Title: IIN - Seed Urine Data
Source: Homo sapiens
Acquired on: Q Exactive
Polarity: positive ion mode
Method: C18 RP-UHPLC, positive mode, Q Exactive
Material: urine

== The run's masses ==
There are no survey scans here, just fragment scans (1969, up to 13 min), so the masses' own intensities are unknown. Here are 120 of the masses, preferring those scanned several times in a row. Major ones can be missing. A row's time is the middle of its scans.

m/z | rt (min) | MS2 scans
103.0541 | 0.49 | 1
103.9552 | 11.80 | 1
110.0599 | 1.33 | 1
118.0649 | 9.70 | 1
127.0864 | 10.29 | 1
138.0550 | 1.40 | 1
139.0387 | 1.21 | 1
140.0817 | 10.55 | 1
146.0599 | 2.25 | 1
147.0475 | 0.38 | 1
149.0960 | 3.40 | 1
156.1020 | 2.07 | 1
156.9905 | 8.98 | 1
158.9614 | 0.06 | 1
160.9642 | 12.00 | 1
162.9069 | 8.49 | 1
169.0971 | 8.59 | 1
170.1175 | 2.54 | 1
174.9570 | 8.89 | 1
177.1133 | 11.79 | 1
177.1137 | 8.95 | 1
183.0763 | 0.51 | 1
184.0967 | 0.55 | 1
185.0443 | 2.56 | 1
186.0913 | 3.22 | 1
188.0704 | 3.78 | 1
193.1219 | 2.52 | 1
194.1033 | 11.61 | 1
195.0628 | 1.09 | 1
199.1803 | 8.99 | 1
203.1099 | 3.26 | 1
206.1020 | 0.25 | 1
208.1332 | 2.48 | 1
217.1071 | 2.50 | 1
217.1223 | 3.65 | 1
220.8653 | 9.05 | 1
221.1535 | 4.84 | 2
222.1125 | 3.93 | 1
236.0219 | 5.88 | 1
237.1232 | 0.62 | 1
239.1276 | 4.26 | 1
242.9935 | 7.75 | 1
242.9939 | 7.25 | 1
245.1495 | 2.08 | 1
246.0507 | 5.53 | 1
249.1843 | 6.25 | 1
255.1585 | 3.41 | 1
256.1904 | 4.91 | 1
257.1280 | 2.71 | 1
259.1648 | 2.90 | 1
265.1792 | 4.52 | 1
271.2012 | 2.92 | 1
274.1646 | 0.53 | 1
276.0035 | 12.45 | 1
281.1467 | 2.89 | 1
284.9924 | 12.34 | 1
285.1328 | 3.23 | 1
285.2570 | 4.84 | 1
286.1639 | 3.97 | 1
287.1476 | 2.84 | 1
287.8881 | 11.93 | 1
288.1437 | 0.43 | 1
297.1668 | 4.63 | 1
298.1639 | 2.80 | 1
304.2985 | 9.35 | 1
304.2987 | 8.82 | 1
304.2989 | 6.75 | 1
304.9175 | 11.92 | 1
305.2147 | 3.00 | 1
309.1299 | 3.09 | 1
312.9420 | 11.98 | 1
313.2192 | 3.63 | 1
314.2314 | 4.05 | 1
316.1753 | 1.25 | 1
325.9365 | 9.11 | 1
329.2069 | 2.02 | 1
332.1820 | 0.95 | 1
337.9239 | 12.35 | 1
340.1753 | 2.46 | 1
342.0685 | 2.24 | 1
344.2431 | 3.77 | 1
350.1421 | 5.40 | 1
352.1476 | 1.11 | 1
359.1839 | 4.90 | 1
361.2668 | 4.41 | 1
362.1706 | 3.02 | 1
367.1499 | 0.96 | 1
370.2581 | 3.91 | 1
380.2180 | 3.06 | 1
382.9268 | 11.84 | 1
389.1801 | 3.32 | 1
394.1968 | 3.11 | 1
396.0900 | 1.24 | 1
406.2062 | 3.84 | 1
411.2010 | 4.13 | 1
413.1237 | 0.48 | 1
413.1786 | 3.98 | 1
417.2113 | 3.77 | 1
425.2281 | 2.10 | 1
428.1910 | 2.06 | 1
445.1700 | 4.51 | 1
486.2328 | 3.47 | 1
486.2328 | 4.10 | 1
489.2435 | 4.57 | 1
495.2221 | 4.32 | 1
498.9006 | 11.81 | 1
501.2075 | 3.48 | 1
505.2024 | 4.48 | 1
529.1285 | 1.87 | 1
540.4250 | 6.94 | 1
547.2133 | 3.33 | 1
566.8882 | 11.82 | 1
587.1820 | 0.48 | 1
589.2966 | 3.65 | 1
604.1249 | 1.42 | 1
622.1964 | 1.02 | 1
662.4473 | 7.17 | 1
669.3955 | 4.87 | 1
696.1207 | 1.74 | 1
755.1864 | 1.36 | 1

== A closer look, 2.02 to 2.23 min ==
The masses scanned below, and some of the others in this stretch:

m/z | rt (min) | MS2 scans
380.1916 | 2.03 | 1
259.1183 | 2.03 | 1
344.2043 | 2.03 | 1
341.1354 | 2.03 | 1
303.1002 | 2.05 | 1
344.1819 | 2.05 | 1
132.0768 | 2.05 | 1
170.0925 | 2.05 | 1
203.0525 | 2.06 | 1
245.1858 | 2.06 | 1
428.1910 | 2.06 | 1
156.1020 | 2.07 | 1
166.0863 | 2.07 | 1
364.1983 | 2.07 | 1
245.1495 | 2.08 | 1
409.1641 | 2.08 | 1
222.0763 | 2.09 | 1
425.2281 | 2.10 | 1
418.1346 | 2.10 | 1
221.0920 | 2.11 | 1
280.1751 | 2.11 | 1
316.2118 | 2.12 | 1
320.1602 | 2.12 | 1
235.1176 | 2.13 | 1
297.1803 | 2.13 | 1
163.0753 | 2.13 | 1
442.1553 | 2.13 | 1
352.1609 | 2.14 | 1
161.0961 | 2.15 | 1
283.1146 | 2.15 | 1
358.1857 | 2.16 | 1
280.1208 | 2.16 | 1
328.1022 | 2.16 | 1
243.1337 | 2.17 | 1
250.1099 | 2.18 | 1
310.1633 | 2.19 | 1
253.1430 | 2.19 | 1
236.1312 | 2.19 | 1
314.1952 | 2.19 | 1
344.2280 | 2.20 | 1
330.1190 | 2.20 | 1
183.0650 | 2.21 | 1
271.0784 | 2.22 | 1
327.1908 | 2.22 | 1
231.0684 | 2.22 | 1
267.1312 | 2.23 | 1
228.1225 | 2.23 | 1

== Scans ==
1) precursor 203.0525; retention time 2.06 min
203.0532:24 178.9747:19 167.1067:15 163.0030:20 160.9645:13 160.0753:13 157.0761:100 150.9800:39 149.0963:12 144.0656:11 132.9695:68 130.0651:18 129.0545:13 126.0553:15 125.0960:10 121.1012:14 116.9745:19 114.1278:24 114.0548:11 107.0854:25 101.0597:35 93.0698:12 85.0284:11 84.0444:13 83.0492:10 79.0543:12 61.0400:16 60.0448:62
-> Best ion formula, uncertain: C6H12NaO6+. The call may need more than this one scan. Much of the strong signal is not assigned to this ion.

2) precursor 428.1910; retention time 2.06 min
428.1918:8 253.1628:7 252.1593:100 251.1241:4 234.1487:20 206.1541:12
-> Best ion formula, uncertain: C20H30NO9+.
Peak assignments:
  206.1541 = C13H20NO+
  234.1487 = C14H20NO2+
  252.1593 = C14H22NO3+
  428.1918 = C20H30NO9+ precursor

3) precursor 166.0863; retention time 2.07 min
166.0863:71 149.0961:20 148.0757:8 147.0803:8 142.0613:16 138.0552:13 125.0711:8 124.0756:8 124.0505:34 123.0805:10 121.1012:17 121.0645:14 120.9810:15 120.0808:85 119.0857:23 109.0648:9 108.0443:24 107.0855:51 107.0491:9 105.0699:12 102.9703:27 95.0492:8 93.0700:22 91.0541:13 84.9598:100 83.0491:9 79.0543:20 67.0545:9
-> The ion is C9H12NO2+. Possibly formed in the source.
Peak assignments:
  67.0545 = C5H7+ (C4H5NO2 lost)
  79.0543 = C6H7+ (C3H5NO2 lost)
  83.0491 = C5H7O+ (C4H5NO lost)
  91.0541 = C7H7+ (C2H5NO2 lost)
  93.0700 = C7H9+ (C2H3NO2 lost)
  95.0492 = C6H7O+ (C3H5NO lost)
  105.0699 = C8H9+ (CH3NO2 lost)
  107.0491 = C7H7O+ (C2H5NO lost)
  107.0855 = C8H11+ (CHNO2 lost)
  108.0443 = C6H6NO+ (C3H6O lost)
  109.0648 = C7H9O+ (C2H3NO lost)
  120.0808 = C8H10N+ (CH2O2 lost)
  121.0645 = C8H9O+ (CH3NO lost)
  123.0805 = C8H11O+ (HNCO lost)
  124.0756 = C7H10NO+ (C2H2O lost)
  138.0552 = C7H8NO2+ (C2H4 lost)
  148.0757 = C9H10NO+ (H2O lost)
  166.0863 = C9H12NO2+ precursor

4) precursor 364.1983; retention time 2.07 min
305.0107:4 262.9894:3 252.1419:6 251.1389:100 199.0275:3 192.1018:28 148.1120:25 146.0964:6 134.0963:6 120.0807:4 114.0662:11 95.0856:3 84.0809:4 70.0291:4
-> By mass alone: 148.1120 C10H14N+, 146.0964 C10H12N+, 134.0963 C9H12N+, 114.0662 C4H8N3O+.

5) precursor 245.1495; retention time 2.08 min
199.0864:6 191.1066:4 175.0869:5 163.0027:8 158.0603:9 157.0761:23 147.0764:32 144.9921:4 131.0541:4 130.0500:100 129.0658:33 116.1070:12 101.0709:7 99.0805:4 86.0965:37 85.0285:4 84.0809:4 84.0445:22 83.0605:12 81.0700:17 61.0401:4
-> [M+H]+ of C11H20N2O4; best candidate, uncertain: isocaproylglutamine, CC(C)CCC(=O)NC(CCC(N)=O)C(=O)O. Class: Carboxylic acids and derivatives.
Candidates for C11H20N2O4 [M+H]+, with the chance of each:
  isocaproylglutamine, CC(C)CCC(=O)NC(CCC(N)=O)C(=O)O (0.62)
  hexanoylglutamine, CCCCCC(=O)NC(CCC(N)=O)C(=O)O (0.17)
  none of these (0.21)
Peak assignments:
  81.0700 = C6H9+
  83.0605 = C4H7N2+
  84.0445 = C4H6NO+
  84.0809 = C5H10N+
  86.0965 = C5H12N+
  101.0709 = C4H9N2O+
  116.1070 = C6H14NO+
  129.0658 = C5H9N2O2+
  130.0500 = C5H8NO3+
  147.0764 = C5H11N2O3+ (C6H10O lost)
  157.0761 = C10H9N2+
  175.0869 = C10H11N2O+

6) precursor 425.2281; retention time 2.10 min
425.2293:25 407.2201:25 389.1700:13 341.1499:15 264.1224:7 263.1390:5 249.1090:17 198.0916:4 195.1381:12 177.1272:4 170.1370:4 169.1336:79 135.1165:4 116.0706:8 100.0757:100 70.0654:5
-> Candidate ion formulas, none certain: C21H33N2O7+ 0.79; C22H29N6O3+ 0.08. Top candidate: [M+H]+ of C21H32N2O7. Assuming C21H33N2O7+: peaks explained: 341.1499 C19H21N2O4+, 264.1224 C14H18NO4+, 263.1390 C14H19N2O3+, 249.1090 C9H17N2O6+, 198.0916 C13H12NO+, 195.1381 C12H19O2+, 177.1272 C12H17O+, 169.1336 C9H17N2O+, 116.0706 C5H10NO2+, 100.0757 C5H10NO+, 70.0654 C4H8N+.

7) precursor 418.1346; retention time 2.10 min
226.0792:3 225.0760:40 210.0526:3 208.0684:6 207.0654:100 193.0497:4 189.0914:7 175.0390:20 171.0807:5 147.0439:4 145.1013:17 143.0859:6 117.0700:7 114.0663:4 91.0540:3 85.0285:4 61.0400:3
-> [M+NH4]+ of C17H20O11; a weak lead is Sinapic acid glucuronide, COc1cc(C=CC(=O)O)cc(OC)c1OC1OC(C(=O)O)C(O)C(O)C1O or something close to it.
Candidates for C17H20O11 [M+NH4]+, with the chance of each:
  Sinapic acid glucuronide, COc1cc(C=CC(=O)O)cc(OC)c1OC1OC(C(=O)O)C(O)C(O)C1O (0.11)
  none of these (0.89)
Peak assignments:
  117.0700 = C9H9+
  143.0859 = C11H11+
  145.1013 = C11H13+
  171.0807 = C12H11O+
  175.0390 = C10H7O3+
  189.0914 = C12H13O2+
  193.0497 = C10H9O4+
  207.0654 = C11H11O4+
  225.0760 = C11H13O5+

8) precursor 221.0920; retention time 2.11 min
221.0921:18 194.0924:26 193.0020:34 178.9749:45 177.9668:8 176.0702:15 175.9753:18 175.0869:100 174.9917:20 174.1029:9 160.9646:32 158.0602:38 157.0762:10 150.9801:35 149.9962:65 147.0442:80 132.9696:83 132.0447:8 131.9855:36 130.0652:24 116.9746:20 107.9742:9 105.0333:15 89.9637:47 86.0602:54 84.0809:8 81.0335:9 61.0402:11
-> Ion C11H13N2O3+, likely [M+H]+ of C11H12N2O3; structure open.

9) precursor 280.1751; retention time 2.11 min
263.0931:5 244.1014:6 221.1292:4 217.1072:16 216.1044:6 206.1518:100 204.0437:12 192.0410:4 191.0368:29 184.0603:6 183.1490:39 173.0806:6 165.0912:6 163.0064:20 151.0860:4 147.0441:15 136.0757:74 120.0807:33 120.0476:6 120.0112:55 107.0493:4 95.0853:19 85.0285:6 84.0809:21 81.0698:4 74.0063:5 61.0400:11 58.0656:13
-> Best ion formula, uncertain: C12H26NO6+. Another ion of the same compound would help confirm this.
Peak assignments:
  58.0656 = C3H8N+
  81.0698 = C6H9+
  84.0809 = C5H10N+
  85.0285 = C4H5O2+
  95.0853 = C7H11+
  107.0493 = C7H7O+
  120.0807 = C8H10N+
  136.0757 = C8H10NO+
  147.0441 = C9H7O2+
  165.0912 = C10H13O2+
  217.1072 = C10H17O5+

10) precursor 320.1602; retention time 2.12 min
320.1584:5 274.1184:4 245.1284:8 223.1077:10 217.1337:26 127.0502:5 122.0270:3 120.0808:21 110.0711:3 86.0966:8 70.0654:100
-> Likely Pro-Phe-Gly, O=C(O)CNC(=O)C(Cc1ccccc1)NC(=O)C1CCCN1 or a close isomer (C16H21N3O4, [M+H]+). Class: Polypeptides.
Peak assignments:
  70.0654 = C4H8N+
  86.0966 = C5H12N+
  120.0808 = C8H10N+
  127.0502 = C5H7N2O2+
  217.1337 = C13H17N2O+
  223.1077 = C11H15N2O3+ (C5H7NO lost)
  245.1284 = C14H17N2O2+ (C2H5NO2 lost)
  274.1184 = C14H16N3O3+ (C2H6O lost)
  320.1584 = C16H22N3O4+ precursor

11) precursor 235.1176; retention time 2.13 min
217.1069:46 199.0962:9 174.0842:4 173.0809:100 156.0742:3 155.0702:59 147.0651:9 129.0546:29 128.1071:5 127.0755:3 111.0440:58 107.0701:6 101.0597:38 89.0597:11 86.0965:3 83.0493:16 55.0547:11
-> [M+H]+ of C10H18O6; best candidate, uncertain: 6-[2-(2-hydroxyethoxy)ethoxy]-6-oxohexanoic acid, O=C(O)CCCCC(=O)OCCOCCO. Class: Hydroxy acids and derivatives.
Candidates for C10H18O6 [M+H]+, with the chance of each:
  6-[2-(2-hydroxyethoxy)ethoxy]-6-oxohexanoic acid, O=C(O)CCCCC(=O)OCCOCCO (0.53)
  bis(2-hydroxyethyl) hexanedioate, O=C(CCCCC(=O)OCCO)OCCO (0.18)
  none of these (0.29)
Peak assignments:
  55.0547 = C4H7+
  83.0493 = C5H7O+
  89.0597 = C4H9O2+
  101.0597 = C5H9O2+
  107.0701 = C4H11O3+
  111.0440 = C6H7O2+
  129.0546 = C6H9O3+
  147.0651 = C6H11O4+ (C4H8O2 lost)
  155.0702 = C8H11O3+
  173.0809 = C8H13O4+ (C2H6O2 lost)
  199.0962 = C10H15O4+ (2 H2O lost)
  217.1069 = C10H17O5+ (H2O lost)

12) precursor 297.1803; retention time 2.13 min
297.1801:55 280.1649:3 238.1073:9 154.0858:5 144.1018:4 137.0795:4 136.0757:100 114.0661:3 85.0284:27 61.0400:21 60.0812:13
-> Best ion formula, uncertain: C15H25N2O4+. Another ion of the same compound would help confirm this.
Peak assignments:
  60.0812 = C3H10N+
  85.0284 = C4H5O2+
  136.0757 = C8H10NO+
  154.0858 = C8H12NO2+
  238.1073 = C12H16NO4+ (C3H9N lost)
  297.1801 = C15H25N2O4+ precursor

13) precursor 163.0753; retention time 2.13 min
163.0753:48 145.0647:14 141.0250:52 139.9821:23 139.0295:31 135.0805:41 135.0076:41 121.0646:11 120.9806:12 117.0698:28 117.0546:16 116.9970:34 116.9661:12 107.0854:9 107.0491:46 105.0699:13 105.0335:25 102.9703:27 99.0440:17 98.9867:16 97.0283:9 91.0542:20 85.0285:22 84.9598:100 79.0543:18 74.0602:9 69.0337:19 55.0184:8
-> The ion is C10H11O2+.

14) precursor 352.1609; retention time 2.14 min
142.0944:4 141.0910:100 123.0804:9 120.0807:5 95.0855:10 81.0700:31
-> By mass alone: 141.0910 C8H13O2+, 123.0804 C8H11O+, 120.0807 C8H10N+, 95.0855 C7H11+, 81.0700 C6H9+. Candidate ion formulas, none certain: C14H26NO9+ 0.29; C15H30NO4S2+ 0.14.

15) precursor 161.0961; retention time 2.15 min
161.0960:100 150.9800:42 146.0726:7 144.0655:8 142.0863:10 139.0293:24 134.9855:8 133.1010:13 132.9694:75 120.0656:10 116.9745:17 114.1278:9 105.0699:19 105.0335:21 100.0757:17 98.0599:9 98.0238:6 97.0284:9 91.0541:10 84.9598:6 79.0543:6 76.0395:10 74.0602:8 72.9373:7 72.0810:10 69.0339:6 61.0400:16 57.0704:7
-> Best ion formula, uncertain: C11H13O+. Much of the strong signal is not assigned to this ion.

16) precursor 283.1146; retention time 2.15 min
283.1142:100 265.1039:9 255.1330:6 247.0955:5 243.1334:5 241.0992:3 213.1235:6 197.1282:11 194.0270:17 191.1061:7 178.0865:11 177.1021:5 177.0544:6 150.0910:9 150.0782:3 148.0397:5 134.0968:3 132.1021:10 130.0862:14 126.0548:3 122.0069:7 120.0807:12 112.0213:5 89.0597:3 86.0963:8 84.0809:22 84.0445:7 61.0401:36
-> Mass differences fit H2O to 265.1039. By mass alone: 126.0548 C6H8NO2+, 120.0807 C8H10N+, 89.0597 C4H9O2+, 86.0963 C5H12N+, 84.0445 C4H6NO+. Often a marker: 120.0807 (phenylalanine immonium), 86.0963 (leucine or isoleucine immonium), 84.0445 (glutamate or glutamine fragment); isomers are possible.

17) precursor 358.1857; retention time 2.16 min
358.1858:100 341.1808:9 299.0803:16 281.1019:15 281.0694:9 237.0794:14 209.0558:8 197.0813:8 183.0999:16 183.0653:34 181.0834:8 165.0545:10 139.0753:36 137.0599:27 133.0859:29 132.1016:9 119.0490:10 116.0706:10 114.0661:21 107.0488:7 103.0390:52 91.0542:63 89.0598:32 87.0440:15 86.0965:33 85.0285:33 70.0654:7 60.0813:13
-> Best ion formula, uncertain: C17H28NO7+. Another ion of the same compound would help confirm this.
Peak assignments:
  60.0813 = C3H10N+
  70.0654 = C4H8N+
  85.0285 = C4H5O2+
  86.0965 = C5H12N+
  87.0440 = C4H7O2+
  89.0598 = C4H9O2+
  91.0542 = C7H7+
  103.0390 = C4H7O3+
  107.0488 = C7H7O+
  116.0706 = C5H10NO2+
  119.0490 = C8H7O+
  132.1016 = C6H14NO2+
  133.0859 = C6H13O3+
  137.0599 = C8H9O2+
  139.0753 = C8H11O2+
  165.0545 = C9H9O3+
  183.0653 = C9H11O4+
  197.0813 = C10H13O4+
  281.1019 = C14H17O6+
  358.1858 = C17H28NO7+ precursor

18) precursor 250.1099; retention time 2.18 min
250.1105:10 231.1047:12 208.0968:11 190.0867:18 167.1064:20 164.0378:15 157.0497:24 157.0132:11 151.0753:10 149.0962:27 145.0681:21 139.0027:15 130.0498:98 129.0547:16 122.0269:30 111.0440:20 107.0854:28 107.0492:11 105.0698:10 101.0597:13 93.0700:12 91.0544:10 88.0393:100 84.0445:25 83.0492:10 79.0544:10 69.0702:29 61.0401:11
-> Ion C10H20NO4S+, likely [M+H]+ of C10H19NO4S; structure open. Class: Carboxylic acids and derivatives.
Peak assignments:
  69.0702 = C5H9+
  79.0544 = C6H7+
  83.0492 = C5H7O+
  84.0445 = C4H6NO+
  88.0393 = C3H6NO2+
  91.0544 = C7H7+
  93.0700 = C7H9+
  101.0597 = C5H9O2+
  105.0698 = C8H9+
  107.0492 = C7H7O+
  107.0854 = C8H11+
  111.0440 = C6H7O2+
  122.0269 = C3H8NO2S+
  129.0547 = C6H9O3+
  130.0498 = C5H8NO3+
  145.0681 = C7H13OS+
  149.0962 = C10H13O+
  151.0753 = C9H11O2+
  157.0497 = C7H9O4+
  164.0378 = C5H10NO3S+ (C5H10O lost)
  167.1064 = C10H15O2+
  250.1105 = C10H20NO4S+ precursor

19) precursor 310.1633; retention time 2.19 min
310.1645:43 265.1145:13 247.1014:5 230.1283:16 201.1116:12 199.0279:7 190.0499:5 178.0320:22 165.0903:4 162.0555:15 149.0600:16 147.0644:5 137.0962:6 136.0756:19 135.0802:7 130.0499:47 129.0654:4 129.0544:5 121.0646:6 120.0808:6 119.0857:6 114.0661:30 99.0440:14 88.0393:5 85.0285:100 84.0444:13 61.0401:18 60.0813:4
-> Best ion formula, uncertain: C16H24NO5+. This scan alone may not settle the call.
Peak assignments:
  60.0813 = C3H10N+
  84.0444 = C4H6NO+
  85.0285 = C4H5O2+
  88.0393 = C3H6NO2+
  99.0440 = C5H7O2+
  119.0857 = C9H11+
  120.0808 = C8H10N+
  121.0646 = C8H9O+
  129.0544 = C6H9O3+
  130.0499 = C5H8NO3+
  135.0802 = C9H11O+
  136.0756 = C8H10NO+
  137.0962 = C9H13O+
  147.0644 = C6H11O4+
  149.0600 = C9H9O2+
  162.0555 = C9H8NO2+
  165.0903 = C10H13O2+
  201.1116 = C10H17O4+
  310.1645 = C16H24NO5+ precursor

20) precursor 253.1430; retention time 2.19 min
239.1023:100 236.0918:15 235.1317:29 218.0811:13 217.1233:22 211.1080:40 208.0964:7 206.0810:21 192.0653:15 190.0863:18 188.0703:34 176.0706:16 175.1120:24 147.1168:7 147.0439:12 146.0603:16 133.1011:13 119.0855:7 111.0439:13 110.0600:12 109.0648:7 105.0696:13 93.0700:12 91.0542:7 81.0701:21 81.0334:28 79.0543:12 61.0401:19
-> Best ion formula, uncertain: C14H21O4+. Much of the strong signal is not assigned to this ion.

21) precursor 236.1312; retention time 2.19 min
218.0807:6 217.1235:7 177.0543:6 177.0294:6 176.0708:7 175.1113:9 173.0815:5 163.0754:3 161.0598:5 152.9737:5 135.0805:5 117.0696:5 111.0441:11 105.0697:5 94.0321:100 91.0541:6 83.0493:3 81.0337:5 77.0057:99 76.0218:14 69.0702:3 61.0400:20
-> Candidate ion formulas, none certain: C10H22NO3S+ 0.84. Top candidate: [M+H]+ of C10H21NO3S. Assuming C10H22NO3S+: assigned product ions: 135.0805 C9H11O+, 117.0696 C9H9+, 111.0441 C6H7O2+, 105.0697 C8H9+, 94.0321 C2H8NOS+, 91.0541 C7H7+, 81.0337 C5H5O+, 77.0057 C2H5OS+, 76.0218 C2H6NS+.

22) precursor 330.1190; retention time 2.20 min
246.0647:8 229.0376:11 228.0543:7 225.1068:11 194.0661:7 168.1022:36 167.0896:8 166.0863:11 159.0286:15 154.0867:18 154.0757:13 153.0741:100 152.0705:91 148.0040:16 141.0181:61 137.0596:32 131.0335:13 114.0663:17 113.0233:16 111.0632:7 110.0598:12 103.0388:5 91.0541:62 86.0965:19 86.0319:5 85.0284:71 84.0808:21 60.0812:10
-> Best ion formula, uncertain: C14H20NO8+.
Peak assignments:
  85.0284 = C4H5O2+
  91.0541 = C7H7+
  103.0388 = C4H7O3+
  113.0233 = C5H5O3+
  131.0335 = C5H7O4+
  137.0596 = C8H9O2+
  141.0181 = C6H5O4+
  152.0705 = C8H10NO2+
  154.0867 = C8H12NO2+
  159.0286 = C6H7O5+
  166.0863 = C9H12NO2+
  168.1022 = C9H14NO2+
  194.0661 = C6H12NO6+
  229.0376 = C12H7NO4+•

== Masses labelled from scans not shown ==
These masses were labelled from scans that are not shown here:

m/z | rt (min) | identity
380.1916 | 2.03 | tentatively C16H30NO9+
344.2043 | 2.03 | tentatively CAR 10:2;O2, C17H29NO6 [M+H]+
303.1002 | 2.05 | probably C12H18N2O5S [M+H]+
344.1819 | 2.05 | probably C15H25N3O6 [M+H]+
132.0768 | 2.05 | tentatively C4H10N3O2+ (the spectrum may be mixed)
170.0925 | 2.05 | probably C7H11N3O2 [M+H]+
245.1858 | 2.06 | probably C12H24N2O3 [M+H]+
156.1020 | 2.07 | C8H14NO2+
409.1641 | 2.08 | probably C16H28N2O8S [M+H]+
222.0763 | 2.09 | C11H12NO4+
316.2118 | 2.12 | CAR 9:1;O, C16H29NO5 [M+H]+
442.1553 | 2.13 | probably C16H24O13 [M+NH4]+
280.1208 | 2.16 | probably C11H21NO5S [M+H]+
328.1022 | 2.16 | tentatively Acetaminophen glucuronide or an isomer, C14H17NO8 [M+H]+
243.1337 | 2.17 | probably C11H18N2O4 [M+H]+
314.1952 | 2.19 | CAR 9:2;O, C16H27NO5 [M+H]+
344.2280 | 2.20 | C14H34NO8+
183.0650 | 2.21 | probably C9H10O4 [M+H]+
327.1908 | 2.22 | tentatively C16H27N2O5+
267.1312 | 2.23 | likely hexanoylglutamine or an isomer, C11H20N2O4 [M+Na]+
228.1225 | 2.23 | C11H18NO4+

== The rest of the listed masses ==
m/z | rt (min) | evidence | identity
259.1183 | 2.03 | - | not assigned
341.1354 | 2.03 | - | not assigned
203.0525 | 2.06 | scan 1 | tentatively C6H12NaO6+ (the spectrum may be mixed)
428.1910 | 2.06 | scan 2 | tentatively C20H30NO9+
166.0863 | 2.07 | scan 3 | C9H12NO2+
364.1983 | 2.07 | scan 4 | not assigned
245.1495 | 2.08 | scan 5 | tentatively isocaproylglutamine, C11H20N2O4 [M+H]+
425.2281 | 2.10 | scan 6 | not assigned
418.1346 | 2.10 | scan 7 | tentatively Sinapic acid glucuronide or an isomer, C17H20O11 [M+NH4]+
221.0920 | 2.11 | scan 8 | probably C11H12N2O3 [M+H]+
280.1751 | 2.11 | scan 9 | tentatively C12H26NO6+
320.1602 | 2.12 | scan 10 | likely Pro-Phe-Gly or an isomer, C16H21N3O4 [M+H]+
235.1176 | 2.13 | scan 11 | tentatively 6-[2-(2-hydroxyethoxy)ethoxy]-6-oxohexanoic acid, C10H18O6 [M+H]+, usually a lab contaminant
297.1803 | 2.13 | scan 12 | tentatively C15H25N2O4+
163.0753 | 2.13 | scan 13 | probably C10H11O2+
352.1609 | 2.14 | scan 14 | not assigned
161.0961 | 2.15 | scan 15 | tentatively C11H13O+ (the spectrum may be mixed)
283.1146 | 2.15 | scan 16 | not assigned
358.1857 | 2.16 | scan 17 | tentatively C17H28NO7+
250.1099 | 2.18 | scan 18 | probably C10H19NO4S [M+H]+
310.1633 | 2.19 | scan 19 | tentatively C16H24NO5+
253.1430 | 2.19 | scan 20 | tentatively C14H21O4+ (the spectrum may be mixed)
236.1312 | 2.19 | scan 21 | not assigned
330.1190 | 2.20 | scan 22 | tentatively C14H20NO8+
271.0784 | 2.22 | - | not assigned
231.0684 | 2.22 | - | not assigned